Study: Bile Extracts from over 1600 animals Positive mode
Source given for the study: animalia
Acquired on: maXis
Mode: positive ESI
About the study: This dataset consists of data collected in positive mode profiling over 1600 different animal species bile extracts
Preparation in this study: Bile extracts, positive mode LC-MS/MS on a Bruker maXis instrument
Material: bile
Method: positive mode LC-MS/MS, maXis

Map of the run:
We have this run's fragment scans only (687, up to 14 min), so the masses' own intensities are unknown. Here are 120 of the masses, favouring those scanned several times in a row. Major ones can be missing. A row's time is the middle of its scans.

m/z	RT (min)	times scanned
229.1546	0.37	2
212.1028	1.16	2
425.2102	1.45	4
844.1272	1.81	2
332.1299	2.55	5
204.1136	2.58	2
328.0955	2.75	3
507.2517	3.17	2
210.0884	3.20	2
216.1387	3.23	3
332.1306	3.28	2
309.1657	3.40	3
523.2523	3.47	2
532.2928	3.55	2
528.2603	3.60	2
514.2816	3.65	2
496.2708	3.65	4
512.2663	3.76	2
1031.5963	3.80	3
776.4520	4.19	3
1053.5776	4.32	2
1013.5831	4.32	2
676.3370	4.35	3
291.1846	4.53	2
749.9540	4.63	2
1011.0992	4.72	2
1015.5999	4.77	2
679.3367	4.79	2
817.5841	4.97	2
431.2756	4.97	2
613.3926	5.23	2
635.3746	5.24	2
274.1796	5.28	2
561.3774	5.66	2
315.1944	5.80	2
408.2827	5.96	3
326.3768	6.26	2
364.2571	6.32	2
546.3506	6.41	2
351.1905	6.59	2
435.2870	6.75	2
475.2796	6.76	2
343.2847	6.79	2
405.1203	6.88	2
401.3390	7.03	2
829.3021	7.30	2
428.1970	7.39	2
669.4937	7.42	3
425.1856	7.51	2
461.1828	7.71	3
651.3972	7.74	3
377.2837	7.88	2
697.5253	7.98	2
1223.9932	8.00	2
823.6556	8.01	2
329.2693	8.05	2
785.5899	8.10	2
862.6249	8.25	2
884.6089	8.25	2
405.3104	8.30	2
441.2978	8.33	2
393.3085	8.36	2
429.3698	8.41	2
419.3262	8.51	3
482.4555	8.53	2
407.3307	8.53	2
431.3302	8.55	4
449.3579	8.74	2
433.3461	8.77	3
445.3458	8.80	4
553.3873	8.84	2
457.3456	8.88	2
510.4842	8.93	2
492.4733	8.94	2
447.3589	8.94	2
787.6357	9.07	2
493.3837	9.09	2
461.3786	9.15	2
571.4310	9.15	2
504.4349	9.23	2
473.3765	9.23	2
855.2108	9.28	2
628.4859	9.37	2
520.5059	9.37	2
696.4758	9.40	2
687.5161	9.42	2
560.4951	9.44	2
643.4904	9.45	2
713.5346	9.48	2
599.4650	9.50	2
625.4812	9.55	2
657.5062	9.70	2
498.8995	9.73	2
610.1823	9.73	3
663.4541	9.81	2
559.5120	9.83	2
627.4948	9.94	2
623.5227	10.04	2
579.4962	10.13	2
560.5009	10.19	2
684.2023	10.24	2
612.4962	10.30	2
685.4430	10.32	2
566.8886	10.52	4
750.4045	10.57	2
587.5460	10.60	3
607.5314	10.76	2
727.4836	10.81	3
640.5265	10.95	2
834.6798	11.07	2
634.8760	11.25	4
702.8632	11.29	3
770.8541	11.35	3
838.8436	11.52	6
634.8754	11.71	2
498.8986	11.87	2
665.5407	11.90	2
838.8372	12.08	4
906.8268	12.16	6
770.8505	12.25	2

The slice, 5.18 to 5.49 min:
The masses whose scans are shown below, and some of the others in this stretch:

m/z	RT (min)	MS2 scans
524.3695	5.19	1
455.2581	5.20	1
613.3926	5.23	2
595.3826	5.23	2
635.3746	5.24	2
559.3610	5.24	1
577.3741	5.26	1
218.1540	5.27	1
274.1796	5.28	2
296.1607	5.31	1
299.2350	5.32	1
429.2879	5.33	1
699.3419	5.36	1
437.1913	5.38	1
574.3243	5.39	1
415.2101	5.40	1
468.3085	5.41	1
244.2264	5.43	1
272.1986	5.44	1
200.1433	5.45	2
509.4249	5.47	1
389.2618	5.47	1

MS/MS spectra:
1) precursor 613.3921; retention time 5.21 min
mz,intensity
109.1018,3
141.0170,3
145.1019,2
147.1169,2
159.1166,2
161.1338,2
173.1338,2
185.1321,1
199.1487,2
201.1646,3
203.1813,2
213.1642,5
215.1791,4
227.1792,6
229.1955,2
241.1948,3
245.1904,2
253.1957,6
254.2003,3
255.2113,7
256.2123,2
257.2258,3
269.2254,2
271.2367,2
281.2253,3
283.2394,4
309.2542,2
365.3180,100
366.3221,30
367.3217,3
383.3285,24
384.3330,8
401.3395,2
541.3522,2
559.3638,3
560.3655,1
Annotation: C33H57O10+; most likely C33H56O10 as [M+H]+. No structure assigned. Some main peaks are unassigned, so the spectrum may be mixed.

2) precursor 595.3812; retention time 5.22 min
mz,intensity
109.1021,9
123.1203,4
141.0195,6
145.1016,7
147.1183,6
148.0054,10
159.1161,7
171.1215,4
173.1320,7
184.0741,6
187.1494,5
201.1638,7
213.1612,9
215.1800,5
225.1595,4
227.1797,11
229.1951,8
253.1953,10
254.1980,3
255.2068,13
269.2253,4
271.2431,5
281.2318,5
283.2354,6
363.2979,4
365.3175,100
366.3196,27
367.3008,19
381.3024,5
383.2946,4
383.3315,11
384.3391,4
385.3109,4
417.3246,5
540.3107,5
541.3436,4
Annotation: Tentative composition C33H55O9+. (p = 0.69).
Candidates for C33H56O10 [M+H-H2O]+, with the chance of each:
- cholestane-3,7,12,25-tetrol-3-glucuronide, CC(CCCC(C)(C)O)C1CCC2C3C(O)CC4CC(OC5OC(C(=O)O)C(O)C(O)C5O)CCC4(C)C3CC(O)C12C 35%
- CC(C)CC(CC(C)C1CCC2C3C(O)CC4CC(O)CCC4(C)C3CC(O)C12C)OC1OC(C(=O)O)C(O)C(O)C1O 4%
- other 61%
Peaks:
- 385.3109 C26H41O2+
- 383.3315 C27H43O+
- 383.2946 C26H39O2+
- 381.3024 C23H41O4+
- 367.3008 C26H39O+
- 365.3175 C27H41+
- 271.2431 C20H31+
- 253.1953 C19H25+
- 229.1951 C17H25+
- 227.1797 C17H23+
- 215.1800 C16H23+
- 201.1638 C15H21+
- 187.1494 C14H19+
- 173.1320 C13H17+
- 159.1161 C12H15+
- 145.1016 C11H13+
- 141.0195 C6H5O4+
- 109.1021 C8H13+

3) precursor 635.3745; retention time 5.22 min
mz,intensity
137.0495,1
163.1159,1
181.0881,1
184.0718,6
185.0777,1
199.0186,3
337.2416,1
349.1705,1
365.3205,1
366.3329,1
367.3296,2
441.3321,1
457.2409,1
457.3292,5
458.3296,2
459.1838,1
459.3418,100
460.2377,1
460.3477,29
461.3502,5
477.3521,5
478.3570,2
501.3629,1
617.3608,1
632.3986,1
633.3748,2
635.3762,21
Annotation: Elutes with scan 1, and together they fit one molecule, C33H56O10, as [M+H]+ there and [M+Na]+ here. So this ion is probably C33H56NaO10+.
Candidates for C33H56O10 [M+Na]+, with the chance of each:
- cholestane-3,7,12,25-tetrol-3-glucuronide, CC(CCCC(C)(C)O)C1CCC2C3C(O)CC4CC(OC5OC(C(=O)O)C(O)C(O)C5O)CCC4(C)C3CC(O)C12C 18%
- CC(C)CC(CC(C)C1CCC2C3C(O)CC4CC(O)CCC4(C)C3CC(O)C12C)OC1OC(C(=O)O)C(O)C(O)C1O 3%
- other 79%
Peaks:
- 635.3762 precursor
- 477.3521 C27H50NaO5+
- 459.3418 C27H48NaO4+

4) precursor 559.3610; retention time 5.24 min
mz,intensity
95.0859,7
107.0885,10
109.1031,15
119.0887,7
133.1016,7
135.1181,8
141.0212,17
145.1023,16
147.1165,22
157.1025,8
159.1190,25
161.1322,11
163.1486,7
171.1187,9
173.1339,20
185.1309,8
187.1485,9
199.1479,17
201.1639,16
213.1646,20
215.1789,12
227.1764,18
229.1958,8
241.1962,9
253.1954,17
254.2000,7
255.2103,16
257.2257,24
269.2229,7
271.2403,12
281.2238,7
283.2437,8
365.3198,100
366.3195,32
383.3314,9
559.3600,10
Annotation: Tentative composition C33H51O7+. (p = 0.87). Likely class: Steroids and steroid derivatives.
Peaks:
- 559.3600 precursor
- 383.3314 C27H43O+
- 365.3198 C27H41+
- 283.2437 C21H31+
- 281.2238 C21H29+
- 271.2403 C20H31+
- 257.2257 C19H29+
- 255.2103 C19H27+
- 253.1954 C19H25+
- 241.1962 C18H25+
- 229.1958 C17H25+
- 215.1789 C16H23+
- 213.1646 C16H21+
- 201.1639 C15H21+
- 199.1479 C15H19+
- 187.1485 C14H19+
- 185.1309 C14H17+
- 163.1486 C12H19+
- 161.1322 C12H17+
- 147.1165 C11H15+
- 145.1023 C11H13+
- 135.1181 C10H15+
- 133.1016 C10H13+
- 95.0859 C7H11+

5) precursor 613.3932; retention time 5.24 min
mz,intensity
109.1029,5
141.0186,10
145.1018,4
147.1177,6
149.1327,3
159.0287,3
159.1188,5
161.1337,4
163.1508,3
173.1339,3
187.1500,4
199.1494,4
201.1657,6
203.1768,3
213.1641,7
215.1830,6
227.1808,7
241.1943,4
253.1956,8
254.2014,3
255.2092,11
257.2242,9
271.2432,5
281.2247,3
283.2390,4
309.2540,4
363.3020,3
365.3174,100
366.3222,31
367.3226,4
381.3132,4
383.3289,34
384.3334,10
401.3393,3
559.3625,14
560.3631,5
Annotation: C33H57O10+; most likely C33H56O10 as [M+H]+. No structure assigned. Some main peaks are unassigned, so the spectrum may be mixed.

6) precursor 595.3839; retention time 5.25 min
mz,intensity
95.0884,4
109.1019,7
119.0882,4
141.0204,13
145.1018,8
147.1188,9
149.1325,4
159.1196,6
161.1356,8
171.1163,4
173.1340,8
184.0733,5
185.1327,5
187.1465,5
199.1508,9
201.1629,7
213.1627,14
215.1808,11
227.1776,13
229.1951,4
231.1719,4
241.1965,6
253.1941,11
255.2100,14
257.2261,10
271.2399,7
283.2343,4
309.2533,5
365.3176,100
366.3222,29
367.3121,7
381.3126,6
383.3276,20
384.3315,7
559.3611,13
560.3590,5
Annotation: Tentative composition C33H55O9+. (p = 0.69).
Candidates for C33H56O10 [M+H-H2O]+, with the chance of each:
- cholestane-3,7,12,25-tetrol-3-glucuronide, CC(CCCC(C)(C)O)C1CCC2C3C(O)CC4CC(OC5OC(C(=O)O)C(O)C(O)C5O)CCC4(C)C3CC(O)C12C 35%
- CC(C)CC(CC(C)C1CCC2C3C(O)CC4CC(O)CCC4(C)C3CC(O)C12C)OC1OC(C(=O)O)C(O)C(O)C1O 4%
- other 61%
Peaks:
- 559.3611 C33H51O7+ (loss of 2 H2O)
- 383.3276 C27H43O+
- 381.3126 C27H41O+
- 365.3176 C27H41+
- 271.2399 C20H31+
- 257.2261 C19H29+
- 255.2100 C19H27+
- 253.1941 C19H25+
- 241.1965 C18H25+
- 229.1951 C17H25+
- 227.1776 C17H23+
- 215.1808 C16H23+
- 213.1627 C16H21+
- 201.1629 C15H21+
- 187.1465 C14H19+
- 185.1327 C14H17+
- 145.1018 C11H13+
- 109.1019 C8H13+

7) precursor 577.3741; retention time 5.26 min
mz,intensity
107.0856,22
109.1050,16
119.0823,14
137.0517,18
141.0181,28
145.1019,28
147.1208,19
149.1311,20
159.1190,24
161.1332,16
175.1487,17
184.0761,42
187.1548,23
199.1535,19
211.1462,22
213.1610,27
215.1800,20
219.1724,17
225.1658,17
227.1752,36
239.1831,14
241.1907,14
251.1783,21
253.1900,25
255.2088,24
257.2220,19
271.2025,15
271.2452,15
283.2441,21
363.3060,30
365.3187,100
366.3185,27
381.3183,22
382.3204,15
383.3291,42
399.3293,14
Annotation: Fragments with one fitting formula: 161.1332 C12H17+, 145.1019 C11H13+, 107.0856 C8H11+. No confident formula. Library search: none.

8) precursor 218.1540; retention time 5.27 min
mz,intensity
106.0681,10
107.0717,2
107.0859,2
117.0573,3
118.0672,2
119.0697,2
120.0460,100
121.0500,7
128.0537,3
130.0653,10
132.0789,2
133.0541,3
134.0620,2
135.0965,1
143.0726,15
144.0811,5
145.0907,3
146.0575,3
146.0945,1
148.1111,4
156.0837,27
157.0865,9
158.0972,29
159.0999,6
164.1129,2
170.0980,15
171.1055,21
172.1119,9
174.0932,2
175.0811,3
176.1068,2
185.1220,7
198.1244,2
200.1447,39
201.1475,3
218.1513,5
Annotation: The ion is C14H20NO+. This scan alone may not settle the call. Some main peaks are unassigned, so the spectrum may be mixed.

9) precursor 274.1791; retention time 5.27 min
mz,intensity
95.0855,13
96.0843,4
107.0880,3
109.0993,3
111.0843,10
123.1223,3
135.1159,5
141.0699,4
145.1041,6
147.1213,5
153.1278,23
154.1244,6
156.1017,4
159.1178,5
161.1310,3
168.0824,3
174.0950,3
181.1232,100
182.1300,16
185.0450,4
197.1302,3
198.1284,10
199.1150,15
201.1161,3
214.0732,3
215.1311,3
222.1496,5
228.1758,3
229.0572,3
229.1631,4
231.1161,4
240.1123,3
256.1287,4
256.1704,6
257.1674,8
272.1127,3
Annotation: The ion is C17H24NO2+. (p = 0.95).
Peaks:
- 256.1704 C17H22NO+ (loss of H2O)
- 222.1496 C13H20NO2+ (loss of C4H4)
- 198.1284 C14H16N+ (loss of C3H8O2)
- 181.1232 C11H17O2+ (loss of C6H7N)
- 159.1178 C12H15+
- 153.1278 C10H17O+
- 141.0699 C11H9+
- 135.1159 C10H15+
- 95.0855 C7H11+

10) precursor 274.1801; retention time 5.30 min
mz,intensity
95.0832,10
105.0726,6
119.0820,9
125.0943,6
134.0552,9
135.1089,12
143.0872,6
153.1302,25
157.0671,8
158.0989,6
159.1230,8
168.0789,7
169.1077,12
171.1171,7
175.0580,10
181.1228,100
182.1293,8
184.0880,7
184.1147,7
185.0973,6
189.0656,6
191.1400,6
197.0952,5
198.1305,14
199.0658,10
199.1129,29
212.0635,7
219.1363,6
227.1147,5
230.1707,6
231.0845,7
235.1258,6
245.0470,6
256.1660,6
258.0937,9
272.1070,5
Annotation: Tentative composition C17H24NO2+. (p = 0.63).
Peaks:
- 219.1363 C14H19O2+ (loss of C3H5N)
- 199.1129 C14H15O+ (loss of C3H9NO)
- 197.0952 C14H13O+
- 185.0973 C13H13O+ (loss of C4H11NO)
- 181.1228 C11H17O2+ (loss of C6H7N)
- 171.1171 C13H15+

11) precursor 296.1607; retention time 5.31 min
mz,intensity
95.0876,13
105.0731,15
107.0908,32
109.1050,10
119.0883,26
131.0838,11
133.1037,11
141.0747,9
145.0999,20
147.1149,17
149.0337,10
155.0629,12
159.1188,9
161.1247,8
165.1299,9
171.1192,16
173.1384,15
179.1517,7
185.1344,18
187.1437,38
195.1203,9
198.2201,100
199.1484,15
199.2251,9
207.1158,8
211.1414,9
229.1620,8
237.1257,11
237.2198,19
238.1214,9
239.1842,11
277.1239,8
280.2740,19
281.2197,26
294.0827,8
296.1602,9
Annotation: The ion is C17H23NNaO2+. Another ion of the same compound would help confirm this. Some main peaks are unassigned, so the spectrum may be mixed.

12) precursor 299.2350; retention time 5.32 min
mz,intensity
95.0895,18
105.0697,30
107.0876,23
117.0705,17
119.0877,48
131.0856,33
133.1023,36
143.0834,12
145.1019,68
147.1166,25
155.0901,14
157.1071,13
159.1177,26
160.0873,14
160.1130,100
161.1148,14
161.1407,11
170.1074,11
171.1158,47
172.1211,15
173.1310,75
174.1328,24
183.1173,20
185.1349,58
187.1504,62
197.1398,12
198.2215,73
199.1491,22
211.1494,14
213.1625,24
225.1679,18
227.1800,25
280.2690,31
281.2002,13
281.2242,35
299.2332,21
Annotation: Tentative composition C21H31O+.

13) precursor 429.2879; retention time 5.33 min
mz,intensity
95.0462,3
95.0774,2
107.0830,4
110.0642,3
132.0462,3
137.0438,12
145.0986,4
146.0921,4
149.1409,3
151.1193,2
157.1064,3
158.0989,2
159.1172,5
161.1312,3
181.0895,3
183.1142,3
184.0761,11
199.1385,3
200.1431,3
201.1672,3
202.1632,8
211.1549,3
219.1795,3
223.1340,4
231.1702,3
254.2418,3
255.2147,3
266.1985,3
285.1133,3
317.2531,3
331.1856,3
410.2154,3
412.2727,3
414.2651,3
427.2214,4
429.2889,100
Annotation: Fragments with one fitting formula: 159.1172 C12H15+, 149.1409 C5H17N4O+. No confident formula. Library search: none.

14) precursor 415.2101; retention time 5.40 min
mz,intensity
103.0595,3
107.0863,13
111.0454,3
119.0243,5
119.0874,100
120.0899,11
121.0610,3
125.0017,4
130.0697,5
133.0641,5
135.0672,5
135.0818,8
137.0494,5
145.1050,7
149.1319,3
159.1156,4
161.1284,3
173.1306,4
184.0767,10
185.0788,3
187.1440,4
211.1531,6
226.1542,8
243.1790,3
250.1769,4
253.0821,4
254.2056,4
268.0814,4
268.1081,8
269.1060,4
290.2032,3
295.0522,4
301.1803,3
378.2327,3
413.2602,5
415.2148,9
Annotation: C24H31O6+; most likely C24H30O6 as [M+H]+. No structure assigned. Some main peaks are unassigned, so the spectrum may be mixed.

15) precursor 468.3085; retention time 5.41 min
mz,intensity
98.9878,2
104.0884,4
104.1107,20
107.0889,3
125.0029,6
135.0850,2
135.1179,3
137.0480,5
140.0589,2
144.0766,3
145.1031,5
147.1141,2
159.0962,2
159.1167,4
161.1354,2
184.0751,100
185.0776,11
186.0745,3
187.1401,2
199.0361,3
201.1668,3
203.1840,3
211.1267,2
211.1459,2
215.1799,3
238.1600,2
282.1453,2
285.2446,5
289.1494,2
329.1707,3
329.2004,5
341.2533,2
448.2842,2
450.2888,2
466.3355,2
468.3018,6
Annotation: The ion is C22H47NO7P+. (p = 0.91).
Peaks:
- 184.0751 C12H10NO+
- 159.1167 C12H15+

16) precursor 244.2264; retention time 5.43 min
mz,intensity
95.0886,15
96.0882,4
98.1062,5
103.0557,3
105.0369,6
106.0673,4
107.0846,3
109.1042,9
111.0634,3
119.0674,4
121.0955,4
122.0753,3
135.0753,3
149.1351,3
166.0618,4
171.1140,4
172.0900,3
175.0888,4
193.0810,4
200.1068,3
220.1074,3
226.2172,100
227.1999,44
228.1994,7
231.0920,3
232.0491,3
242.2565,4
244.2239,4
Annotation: Losses from the precursor: NH3 to 227.1999, H2O to 226.2172. Tentative formulas, best first: C14H30NO2+ 0.93. Top candidate: [M+H]+ of C14H29NO2. Under C14H30NO2+: fragment formulas: 227.1999 C14H27O2+, 226.2172 C14H28NO+. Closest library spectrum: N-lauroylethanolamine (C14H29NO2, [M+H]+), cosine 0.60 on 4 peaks; too weak to name it.

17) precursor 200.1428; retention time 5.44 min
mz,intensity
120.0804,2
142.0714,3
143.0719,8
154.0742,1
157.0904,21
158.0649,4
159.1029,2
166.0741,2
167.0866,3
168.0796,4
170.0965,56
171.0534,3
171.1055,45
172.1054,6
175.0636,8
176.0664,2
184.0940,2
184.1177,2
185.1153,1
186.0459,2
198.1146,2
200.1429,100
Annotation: Tentative composition C14H18N+. Another ion of the same compound would help confirm this. (p = 0.85).
Peaks:
- 200.1429 precursor
- 170.0965 C12H12N+ (loss of C2H6)

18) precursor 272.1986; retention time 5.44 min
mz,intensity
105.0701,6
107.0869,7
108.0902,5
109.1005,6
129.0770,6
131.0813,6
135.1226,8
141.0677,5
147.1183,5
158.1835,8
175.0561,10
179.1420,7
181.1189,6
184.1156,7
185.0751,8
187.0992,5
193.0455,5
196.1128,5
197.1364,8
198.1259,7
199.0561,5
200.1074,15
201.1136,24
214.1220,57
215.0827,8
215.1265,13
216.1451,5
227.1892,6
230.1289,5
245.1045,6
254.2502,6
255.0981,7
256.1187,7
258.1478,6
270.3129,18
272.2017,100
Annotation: Tentative composition C18H26NO+. This scan alone may not settle the call.

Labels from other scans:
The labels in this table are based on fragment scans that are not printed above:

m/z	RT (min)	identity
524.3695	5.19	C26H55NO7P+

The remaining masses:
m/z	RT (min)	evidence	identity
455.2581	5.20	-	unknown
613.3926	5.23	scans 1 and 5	probably C33H56O10 [M+H]+ (the spectrum may be mixed)
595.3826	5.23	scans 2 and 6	tentatively C33H55O9+
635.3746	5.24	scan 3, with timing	probably [M+Na]+ of the molecule that gives 613.3926 (C33H56O10)
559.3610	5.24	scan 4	tentatively C33H51O7+
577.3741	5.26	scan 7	unknown
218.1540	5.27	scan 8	probably C14H20NO+ (the spectrum may be mixed)
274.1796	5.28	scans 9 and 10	C17H24NO2+
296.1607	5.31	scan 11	probably C17H23NNaO2+ (the spectrum may be mixed)
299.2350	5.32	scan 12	tentatively C21H31O+
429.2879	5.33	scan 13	unknown
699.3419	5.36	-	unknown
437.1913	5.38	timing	probably [M+Na]+ of the molecule that gives 415.2101 (C24H30O6)
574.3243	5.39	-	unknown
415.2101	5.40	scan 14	probably C24H30O6 [M+H]+ (the spectrum may be mixed)
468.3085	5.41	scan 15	C22H47NO7P+
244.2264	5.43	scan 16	unknown
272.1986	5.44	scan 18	tentatively C18H26NO+
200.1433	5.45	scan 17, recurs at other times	tentatively C14H18N+ (perhaps background, or a peak's tail)
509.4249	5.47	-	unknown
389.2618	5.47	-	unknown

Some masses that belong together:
- At 5.23 min, 2 masses probably come from one molecule, C33H56O10: 613.3926 [M+H]+ and 635.3746 [M+Na]+.
- At 5.40 min, 2 masses probably come from one molecule, C24H30O6: 415.2101 [M+H]+ and 437.1913 [M+Na]+.